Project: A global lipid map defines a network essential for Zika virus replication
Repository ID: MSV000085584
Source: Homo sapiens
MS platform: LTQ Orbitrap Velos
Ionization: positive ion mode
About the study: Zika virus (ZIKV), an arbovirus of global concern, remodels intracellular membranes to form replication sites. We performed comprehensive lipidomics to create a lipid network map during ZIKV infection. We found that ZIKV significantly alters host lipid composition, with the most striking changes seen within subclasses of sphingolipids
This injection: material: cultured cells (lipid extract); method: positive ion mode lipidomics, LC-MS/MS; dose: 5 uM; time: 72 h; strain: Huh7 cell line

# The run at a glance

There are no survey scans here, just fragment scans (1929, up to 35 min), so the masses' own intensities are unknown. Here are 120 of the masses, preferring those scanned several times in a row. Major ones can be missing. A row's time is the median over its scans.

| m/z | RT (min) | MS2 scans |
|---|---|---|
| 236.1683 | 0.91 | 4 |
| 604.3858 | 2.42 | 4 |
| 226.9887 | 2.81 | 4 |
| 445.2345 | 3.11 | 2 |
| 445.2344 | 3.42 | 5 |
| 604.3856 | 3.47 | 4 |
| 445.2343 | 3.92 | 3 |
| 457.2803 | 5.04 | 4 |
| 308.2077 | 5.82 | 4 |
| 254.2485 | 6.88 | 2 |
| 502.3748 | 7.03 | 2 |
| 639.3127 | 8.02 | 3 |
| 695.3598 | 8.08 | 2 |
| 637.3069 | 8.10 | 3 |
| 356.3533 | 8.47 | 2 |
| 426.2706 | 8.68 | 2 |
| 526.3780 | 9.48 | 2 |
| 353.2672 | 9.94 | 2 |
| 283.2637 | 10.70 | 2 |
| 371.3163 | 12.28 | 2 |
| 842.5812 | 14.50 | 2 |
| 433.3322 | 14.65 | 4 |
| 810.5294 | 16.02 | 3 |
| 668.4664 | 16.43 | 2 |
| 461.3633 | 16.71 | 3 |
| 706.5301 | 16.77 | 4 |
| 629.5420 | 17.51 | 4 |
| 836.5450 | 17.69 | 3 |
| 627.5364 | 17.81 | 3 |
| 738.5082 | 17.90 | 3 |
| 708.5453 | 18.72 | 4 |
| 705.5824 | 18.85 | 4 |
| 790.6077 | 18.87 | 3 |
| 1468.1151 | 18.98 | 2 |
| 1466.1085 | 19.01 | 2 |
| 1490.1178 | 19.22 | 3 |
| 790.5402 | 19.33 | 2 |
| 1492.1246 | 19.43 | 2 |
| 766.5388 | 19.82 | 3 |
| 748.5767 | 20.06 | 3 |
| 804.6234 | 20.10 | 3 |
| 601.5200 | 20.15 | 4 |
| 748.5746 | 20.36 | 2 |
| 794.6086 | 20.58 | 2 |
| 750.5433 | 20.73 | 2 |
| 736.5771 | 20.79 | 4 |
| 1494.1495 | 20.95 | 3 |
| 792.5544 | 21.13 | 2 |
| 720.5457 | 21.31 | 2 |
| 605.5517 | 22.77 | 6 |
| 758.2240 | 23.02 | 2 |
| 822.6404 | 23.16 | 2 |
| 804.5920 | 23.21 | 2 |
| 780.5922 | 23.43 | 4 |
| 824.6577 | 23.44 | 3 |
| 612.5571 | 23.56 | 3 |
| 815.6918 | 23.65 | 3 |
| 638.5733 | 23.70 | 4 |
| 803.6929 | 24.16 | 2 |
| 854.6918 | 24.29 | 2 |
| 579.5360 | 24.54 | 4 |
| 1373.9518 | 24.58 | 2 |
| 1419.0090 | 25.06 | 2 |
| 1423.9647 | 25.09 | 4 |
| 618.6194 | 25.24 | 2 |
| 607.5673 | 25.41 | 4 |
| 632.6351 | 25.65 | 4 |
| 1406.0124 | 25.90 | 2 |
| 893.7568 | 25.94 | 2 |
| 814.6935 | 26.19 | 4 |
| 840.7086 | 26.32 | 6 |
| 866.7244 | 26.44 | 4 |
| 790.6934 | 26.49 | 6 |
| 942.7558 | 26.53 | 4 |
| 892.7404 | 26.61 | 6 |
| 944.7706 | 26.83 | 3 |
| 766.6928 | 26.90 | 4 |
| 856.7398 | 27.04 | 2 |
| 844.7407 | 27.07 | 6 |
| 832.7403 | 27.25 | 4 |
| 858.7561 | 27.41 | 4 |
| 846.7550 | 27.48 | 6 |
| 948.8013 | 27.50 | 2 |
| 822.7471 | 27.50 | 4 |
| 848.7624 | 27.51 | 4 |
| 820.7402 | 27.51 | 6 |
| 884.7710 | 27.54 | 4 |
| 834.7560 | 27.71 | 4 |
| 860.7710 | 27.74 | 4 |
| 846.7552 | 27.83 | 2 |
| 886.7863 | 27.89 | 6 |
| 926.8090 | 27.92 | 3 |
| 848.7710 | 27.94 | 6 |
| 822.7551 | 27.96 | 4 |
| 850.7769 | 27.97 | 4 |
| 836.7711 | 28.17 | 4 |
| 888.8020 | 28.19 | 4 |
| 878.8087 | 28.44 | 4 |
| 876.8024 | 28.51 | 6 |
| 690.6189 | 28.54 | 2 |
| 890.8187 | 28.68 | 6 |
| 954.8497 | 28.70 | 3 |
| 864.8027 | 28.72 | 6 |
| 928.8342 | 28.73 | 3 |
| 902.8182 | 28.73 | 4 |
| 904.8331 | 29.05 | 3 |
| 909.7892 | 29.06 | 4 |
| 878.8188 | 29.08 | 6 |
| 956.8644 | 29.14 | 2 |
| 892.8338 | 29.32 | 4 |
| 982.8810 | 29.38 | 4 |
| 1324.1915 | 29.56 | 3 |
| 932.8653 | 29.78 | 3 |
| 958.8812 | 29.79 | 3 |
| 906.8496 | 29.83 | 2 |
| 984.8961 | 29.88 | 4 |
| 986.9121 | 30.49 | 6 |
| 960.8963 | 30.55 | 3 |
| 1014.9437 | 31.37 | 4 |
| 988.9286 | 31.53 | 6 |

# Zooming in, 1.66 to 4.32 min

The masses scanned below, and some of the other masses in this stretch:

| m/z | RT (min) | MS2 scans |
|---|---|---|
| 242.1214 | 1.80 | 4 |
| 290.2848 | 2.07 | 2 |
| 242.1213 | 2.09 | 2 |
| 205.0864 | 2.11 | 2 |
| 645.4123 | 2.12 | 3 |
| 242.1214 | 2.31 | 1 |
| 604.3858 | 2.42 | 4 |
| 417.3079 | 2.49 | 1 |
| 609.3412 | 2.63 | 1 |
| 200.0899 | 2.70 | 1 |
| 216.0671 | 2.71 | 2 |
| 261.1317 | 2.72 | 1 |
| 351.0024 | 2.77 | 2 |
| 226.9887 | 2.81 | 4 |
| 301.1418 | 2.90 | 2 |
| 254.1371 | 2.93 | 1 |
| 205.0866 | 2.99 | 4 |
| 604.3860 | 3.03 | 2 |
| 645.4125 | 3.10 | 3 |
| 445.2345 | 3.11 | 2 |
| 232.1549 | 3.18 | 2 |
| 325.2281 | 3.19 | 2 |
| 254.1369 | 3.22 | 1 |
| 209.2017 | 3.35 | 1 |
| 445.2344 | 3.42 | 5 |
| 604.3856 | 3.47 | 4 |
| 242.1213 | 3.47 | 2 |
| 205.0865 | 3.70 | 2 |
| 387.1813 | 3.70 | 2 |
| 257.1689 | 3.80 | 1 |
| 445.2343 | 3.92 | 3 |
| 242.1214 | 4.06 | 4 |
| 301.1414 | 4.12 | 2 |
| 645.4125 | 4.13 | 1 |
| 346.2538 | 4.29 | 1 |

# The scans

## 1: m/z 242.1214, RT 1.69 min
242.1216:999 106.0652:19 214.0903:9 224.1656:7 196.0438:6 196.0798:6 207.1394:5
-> Ion C12H20NO2S+, likely [M+H]+ of C12H19NO2S; structure open. This scan alone may not settle the call.
Assigned peaks:
m/z 242.1216 C12H20NO2S+ precursor
m/z 214.0903 C10H16NO2S+ (loss of C2H4)
m/z 196.0798 C10H14NOS+ (loss of C2H6O)
m/z 106.0652 C7H8N+

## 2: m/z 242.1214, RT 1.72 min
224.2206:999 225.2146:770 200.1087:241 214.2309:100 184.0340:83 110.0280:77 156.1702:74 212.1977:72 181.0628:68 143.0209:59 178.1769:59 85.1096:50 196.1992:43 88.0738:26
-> Tentative composition C12H20NO2S+. This scan alone may not settle the call. Some main peaks are unassigned, so the spectrum may be mixed.

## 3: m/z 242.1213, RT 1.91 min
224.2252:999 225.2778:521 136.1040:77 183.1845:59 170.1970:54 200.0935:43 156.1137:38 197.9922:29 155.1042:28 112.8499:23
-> Tentative composition C12H20NO2S+. This scan alone may not settle the call. Some main peaks are unassigned, so the spectrum may be mixed.

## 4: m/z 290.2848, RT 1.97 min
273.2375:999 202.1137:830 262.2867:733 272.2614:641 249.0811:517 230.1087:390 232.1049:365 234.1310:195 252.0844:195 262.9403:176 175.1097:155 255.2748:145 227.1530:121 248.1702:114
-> Tentative composition C20H36N+. This scan alone may not settle the call. Some main peaks are unassigned, so the spectrum may be mixed.

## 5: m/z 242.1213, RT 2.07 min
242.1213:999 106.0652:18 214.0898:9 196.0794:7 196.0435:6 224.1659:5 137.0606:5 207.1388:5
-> Ion C12H20NO2S+, likely [M+H]+ of C12H19NO2S; structure open.
Assigned peaks:
m/z 242.1213 C12H20NO2S+ precursor
m/z 214.0898 C10H16NO2S+ (loss of C2H4)
m/z 196.0794 C10H14NOS+ (loss of C2H6O)
m/z 137.0606 C8H9O2+
m/z 106.0652 C7H8N+

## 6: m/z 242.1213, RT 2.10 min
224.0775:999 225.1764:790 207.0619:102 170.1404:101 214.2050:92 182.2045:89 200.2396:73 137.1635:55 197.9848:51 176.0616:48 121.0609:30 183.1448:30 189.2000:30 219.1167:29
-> Tentative composition C12H20NO2S+. This scan alone may not settle the call. Some main peaks are unassigned, so the spectrum may be mixed.

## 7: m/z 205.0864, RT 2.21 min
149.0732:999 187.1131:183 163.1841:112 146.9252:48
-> Likely inorganic or metal-containing ion. This scan alone may not settle the call.

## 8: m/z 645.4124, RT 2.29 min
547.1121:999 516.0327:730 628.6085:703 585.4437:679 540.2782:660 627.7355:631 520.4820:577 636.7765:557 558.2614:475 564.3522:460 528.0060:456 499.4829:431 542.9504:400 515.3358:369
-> Tentative composition C36H57N2O8+. Another ion of the same compound would help confirm this. Some main peaks are unassigned, so the spectrum may be mixed.

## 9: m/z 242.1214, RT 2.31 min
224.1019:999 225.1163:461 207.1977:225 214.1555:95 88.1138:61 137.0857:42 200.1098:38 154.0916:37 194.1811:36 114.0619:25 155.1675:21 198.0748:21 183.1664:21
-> Tentative composition C12H20NO2S+. This scan alone may not settle the call. Some main peaks are unassigned, so the spectrum may be mixed.

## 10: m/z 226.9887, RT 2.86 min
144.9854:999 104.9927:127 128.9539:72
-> Likely salt cluster ion: C4H7O5Na4+.

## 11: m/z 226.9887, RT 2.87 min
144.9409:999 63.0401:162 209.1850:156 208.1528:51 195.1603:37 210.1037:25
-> Likely salt cluster ion: C4H7O5Na4+. This scan alone may not settle the call.

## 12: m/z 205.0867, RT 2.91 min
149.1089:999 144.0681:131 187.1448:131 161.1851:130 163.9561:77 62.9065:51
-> Likely siloxane background ion. This scan alone may not settle the call.

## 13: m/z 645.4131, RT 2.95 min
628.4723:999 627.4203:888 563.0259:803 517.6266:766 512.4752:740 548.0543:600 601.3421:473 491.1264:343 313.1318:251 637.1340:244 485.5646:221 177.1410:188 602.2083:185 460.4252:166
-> Tentative composition C36H57N2O8+. Another ion of the same compound would help confirm this. Some main peaks are unassigned, so the spectrum may be mixed.

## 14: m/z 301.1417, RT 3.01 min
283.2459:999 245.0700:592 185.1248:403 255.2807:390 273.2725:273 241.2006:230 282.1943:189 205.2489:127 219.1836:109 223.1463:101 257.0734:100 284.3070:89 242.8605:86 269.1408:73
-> The ion is C16H22NaO4+. Another ion of the same compound would help confirm this. Some main peaks are unassigned, so the spectrum may be mixed.

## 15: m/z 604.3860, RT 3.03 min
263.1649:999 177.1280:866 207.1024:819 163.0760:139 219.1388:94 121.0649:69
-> Likely Cc1cc(CCC(=O)OCCOCCOCCOC(=O)CCc2cc(C)c(O)c(C(C)(C)C)c2)cc(C(C)(C)C)c1O (C34H50O8, [M+NH4]+). Likely class: Benzene and substituted derivatives.
Assigned peaks:
m/z 263.1649 C16H23O3+ from *CCOC(=O)CCc1cc(C)c(O)c(C(C)(C)C)c1
m/z 219.1388 C14H19O2+ from *C(=O)CCc1cc(C)c(O)c(C(C)(C)C)c1
m/z 207.1024 C12H15O3+
m/z 177.1280 C12H17O+ from *Cc1cc(C)c(O)c(C(C)(C)C)c1
m/z 163.0760 C10H11O2+
m/z 121.0649 C8H9O+
Structure candidates for C34H50O8 [M+NH4]+, most likely first:
Cc1cc(CCC(=O)OCCOCCOCCOC(=O)CCc2cc(C)c(O)c(C(C)(C)C)c2)cc(C(C)(C)C)c1O 83%
something else 17%

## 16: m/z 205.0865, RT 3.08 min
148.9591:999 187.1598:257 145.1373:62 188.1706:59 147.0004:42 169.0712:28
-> Likely inorganic or metal-containing ion. This scan alone may not settle the call.

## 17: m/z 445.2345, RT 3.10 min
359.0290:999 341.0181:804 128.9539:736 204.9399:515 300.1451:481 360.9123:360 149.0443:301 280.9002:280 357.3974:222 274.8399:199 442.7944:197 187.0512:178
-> Likely siloxane background ion.

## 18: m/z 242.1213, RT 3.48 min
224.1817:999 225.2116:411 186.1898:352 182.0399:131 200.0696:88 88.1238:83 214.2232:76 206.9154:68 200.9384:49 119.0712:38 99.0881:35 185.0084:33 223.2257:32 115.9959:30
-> Tentative composition C12H20NO2S+. This scan alone may not settle the call. Some main peaks are unassigned, so the spectrum may be mixed.

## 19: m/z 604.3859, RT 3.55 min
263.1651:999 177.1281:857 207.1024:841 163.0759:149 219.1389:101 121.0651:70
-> Likely Cc1cc(CCC(=O)OCCOCCOCCOC(=O)CCc2cc(C)c(O)c(C(C)(C)C)c2)cc(C(C)(C)C)c1O (C34H50O8, [M+NH4]+). Likely class: Benzene and substituted derivatives.
Assigned peaks:
m/z 263.1651 C16H23O3+ from *CCOC(=O)CCc1cc(C)c(O)c(C(C)(C)C)c1
m/z 219.1389 C14H19O2+ from *C(=O)CCc1cc(C)c(O)c(C(C)(C)C)c1
m/z 207.1024 C12H15O3+
m/z 177.1281 C12H17O+ from *Cc1cc(C)c(O)c(C(C)(C)C)c1
m/z 163.0759 C10H11O2+
m/z 121.0651 C8H9O+
Structure candidates for C34H50O8 [M+NH4]+, most likely first:
Cc1cc(CCC(=O)OCCOCCOCCOC(=O)CCc2cc(C)c(O)c(C(C)(C)C)c2)cc(C(C)(C)C)c1O 83%
something else 17%

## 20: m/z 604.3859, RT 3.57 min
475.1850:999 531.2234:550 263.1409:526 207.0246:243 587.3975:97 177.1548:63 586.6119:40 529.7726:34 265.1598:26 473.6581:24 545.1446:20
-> The ion is C34H54NO8+. This scan alone may not settle the call. Some main peaks are unassigned, so the spectrum may be mixed.

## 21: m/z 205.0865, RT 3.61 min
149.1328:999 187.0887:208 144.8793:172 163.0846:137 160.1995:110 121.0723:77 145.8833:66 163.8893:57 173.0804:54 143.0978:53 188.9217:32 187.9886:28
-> Tentative composition C12H13O3+. This scan alone may not settle the call. Some main peaks are unassigned, so the spectrum may be mixed.

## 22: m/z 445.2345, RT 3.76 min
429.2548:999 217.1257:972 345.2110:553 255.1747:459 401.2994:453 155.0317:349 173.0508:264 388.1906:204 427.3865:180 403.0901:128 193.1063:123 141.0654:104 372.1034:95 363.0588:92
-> Likely siloxane background ion. This scan alone may not settle the call.

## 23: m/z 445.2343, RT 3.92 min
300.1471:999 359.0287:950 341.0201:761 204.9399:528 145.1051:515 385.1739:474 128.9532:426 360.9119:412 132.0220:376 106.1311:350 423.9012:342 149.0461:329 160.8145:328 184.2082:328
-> Likely siloxane background ion. This scan alone may not settle the call.

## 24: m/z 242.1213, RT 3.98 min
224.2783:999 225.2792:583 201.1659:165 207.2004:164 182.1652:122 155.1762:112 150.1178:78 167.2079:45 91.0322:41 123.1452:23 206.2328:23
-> Tentative composition C12H20NO2S+. This scan alone may not settle the call. Some main peaks are unassigned, so the spectrum may be mixed.

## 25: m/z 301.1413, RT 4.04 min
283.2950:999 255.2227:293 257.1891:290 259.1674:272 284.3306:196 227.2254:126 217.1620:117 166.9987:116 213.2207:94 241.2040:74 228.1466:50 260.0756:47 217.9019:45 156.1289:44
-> The ion is C16H22NaO4+. Another ion of the same compound would help confirm this. Some main peaks are unassigned, so the spectrum may be mixed.

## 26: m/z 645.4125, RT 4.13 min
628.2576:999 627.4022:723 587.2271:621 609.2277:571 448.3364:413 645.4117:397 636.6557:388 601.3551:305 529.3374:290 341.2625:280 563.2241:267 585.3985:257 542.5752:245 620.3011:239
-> Losses from the precursor: H2O to 627.4022.

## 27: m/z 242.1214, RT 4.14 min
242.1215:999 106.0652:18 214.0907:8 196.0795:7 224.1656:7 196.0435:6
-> Tentative composition C12H20NO2S+.
Assigned peaks:
m/z 242.1215 C12H20NO2S+ precursor
m/z 214.0907 C10H16NO2S+ (loss of C2H4)
m/z 196.0795 C10H14NOS+ (loss of C2H6O)
m/z 106.0652 C7H8N+

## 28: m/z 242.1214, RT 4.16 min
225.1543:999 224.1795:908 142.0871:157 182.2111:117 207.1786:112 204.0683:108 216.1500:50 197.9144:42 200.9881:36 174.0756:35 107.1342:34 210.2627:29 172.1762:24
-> Tentative composition C12H20NO2S+. This scan alone may not settle the call. Some main peaks are unassigned, so the spectrum may be mixed.

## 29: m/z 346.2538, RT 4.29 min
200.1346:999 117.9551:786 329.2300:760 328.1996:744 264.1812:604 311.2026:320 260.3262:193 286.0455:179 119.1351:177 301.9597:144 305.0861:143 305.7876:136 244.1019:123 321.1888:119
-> No annotation.

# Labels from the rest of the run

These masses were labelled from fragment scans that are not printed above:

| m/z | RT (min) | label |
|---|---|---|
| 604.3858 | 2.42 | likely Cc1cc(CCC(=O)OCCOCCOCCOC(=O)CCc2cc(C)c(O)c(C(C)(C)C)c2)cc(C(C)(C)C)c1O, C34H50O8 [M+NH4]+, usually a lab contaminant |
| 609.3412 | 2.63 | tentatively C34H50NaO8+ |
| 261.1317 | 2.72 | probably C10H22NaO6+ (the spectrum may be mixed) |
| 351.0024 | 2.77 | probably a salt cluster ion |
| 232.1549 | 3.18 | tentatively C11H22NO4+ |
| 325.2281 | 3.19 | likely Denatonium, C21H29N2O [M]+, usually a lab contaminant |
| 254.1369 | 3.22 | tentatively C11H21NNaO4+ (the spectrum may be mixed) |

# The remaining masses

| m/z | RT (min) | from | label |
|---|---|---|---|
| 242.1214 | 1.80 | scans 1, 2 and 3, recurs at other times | probably C12H19NO2S [M+H]+ (perhaps background, or a peak's tail) |
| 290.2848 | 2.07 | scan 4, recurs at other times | tentatively C20H36N+ (the spectrum may be mixed) (perhaps background, or a peak's tail) |
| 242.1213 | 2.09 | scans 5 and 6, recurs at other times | probably C12H19NO2S [M+H]+ (perhaps background, or a peak's tail) |
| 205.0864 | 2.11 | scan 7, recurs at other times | probably an inorganic or metal-containing ion (perhaps background, or a peak's tail) |
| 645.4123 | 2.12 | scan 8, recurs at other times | tentatively C36H57N2O8+ (the spectrum may be mixed) (perhaps background, or a peak's tail) |
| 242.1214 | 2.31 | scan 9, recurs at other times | tentatively C12H20NO2S+ (the spectrum may be mixed) (perhaps background, or a peak's tail) |
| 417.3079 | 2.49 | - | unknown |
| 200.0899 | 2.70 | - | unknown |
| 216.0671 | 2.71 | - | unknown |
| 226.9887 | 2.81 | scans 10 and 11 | probably a salt cluster ion |
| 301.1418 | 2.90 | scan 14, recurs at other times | probably C16H22NaO4+ (the spectrum may be mixed) (perhaps background, or a peak's tail) |
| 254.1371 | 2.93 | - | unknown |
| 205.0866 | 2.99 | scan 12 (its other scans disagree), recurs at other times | probably a siloxane background ion (perhaps background, or a peak's tail) |
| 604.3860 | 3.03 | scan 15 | likely Cc1cc(CCC(=O)OCCOCCOCCOC(=O)CCc2cc(C)c(O)c(C(C)(C)C)c2)cc(C(C)(C)C)c1O, C34H50O8 [M+NH4]+, usually a lab contaminant |
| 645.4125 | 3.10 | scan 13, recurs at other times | tentatively C36H57N2O8+ (the spectrum may be mixed) (perhaps background, or a peak's tail) |
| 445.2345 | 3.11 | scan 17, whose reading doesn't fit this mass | unknown |
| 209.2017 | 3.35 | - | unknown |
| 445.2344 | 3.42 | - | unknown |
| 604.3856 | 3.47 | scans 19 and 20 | likely Cc1cc(CCC(=O)OCCOCCOCCOC(=O)CCc2cc(C)c(O)c(C(C)(C)C)c2)cc(C(C)(C)C)c1O, C34H50O8 [M+NH4]+, usually a lab contaminant |
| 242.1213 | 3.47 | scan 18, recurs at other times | tentatively C12H20NO2S+ (the spectrum may be mixed) (perhaps background, or a peak's tail) |
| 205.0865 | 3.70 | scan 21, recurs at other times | tentatively C12H13O3+ (the spectrum may be mixed) (perhaps background, or a peak's tail) |
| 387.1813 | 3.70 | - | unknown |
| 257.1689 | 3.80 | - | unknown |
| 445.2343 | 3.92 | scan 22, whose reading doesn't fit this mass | unknown |
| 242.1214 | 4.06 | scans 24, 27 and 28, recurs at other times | tentatively C12H20NO2S+ (the spectrum may be mixed) (perhaps background, or a peak's tail) |
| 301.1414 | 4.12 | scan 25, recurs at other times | probably C16H22NaO4+ (the spectrum may be mixed) (perhaps background, or a peak's tail) |
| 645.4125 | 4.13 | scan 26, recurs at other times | unknown (perhaps background, or a peak's tail) |
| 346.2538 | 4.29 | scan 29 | unknown |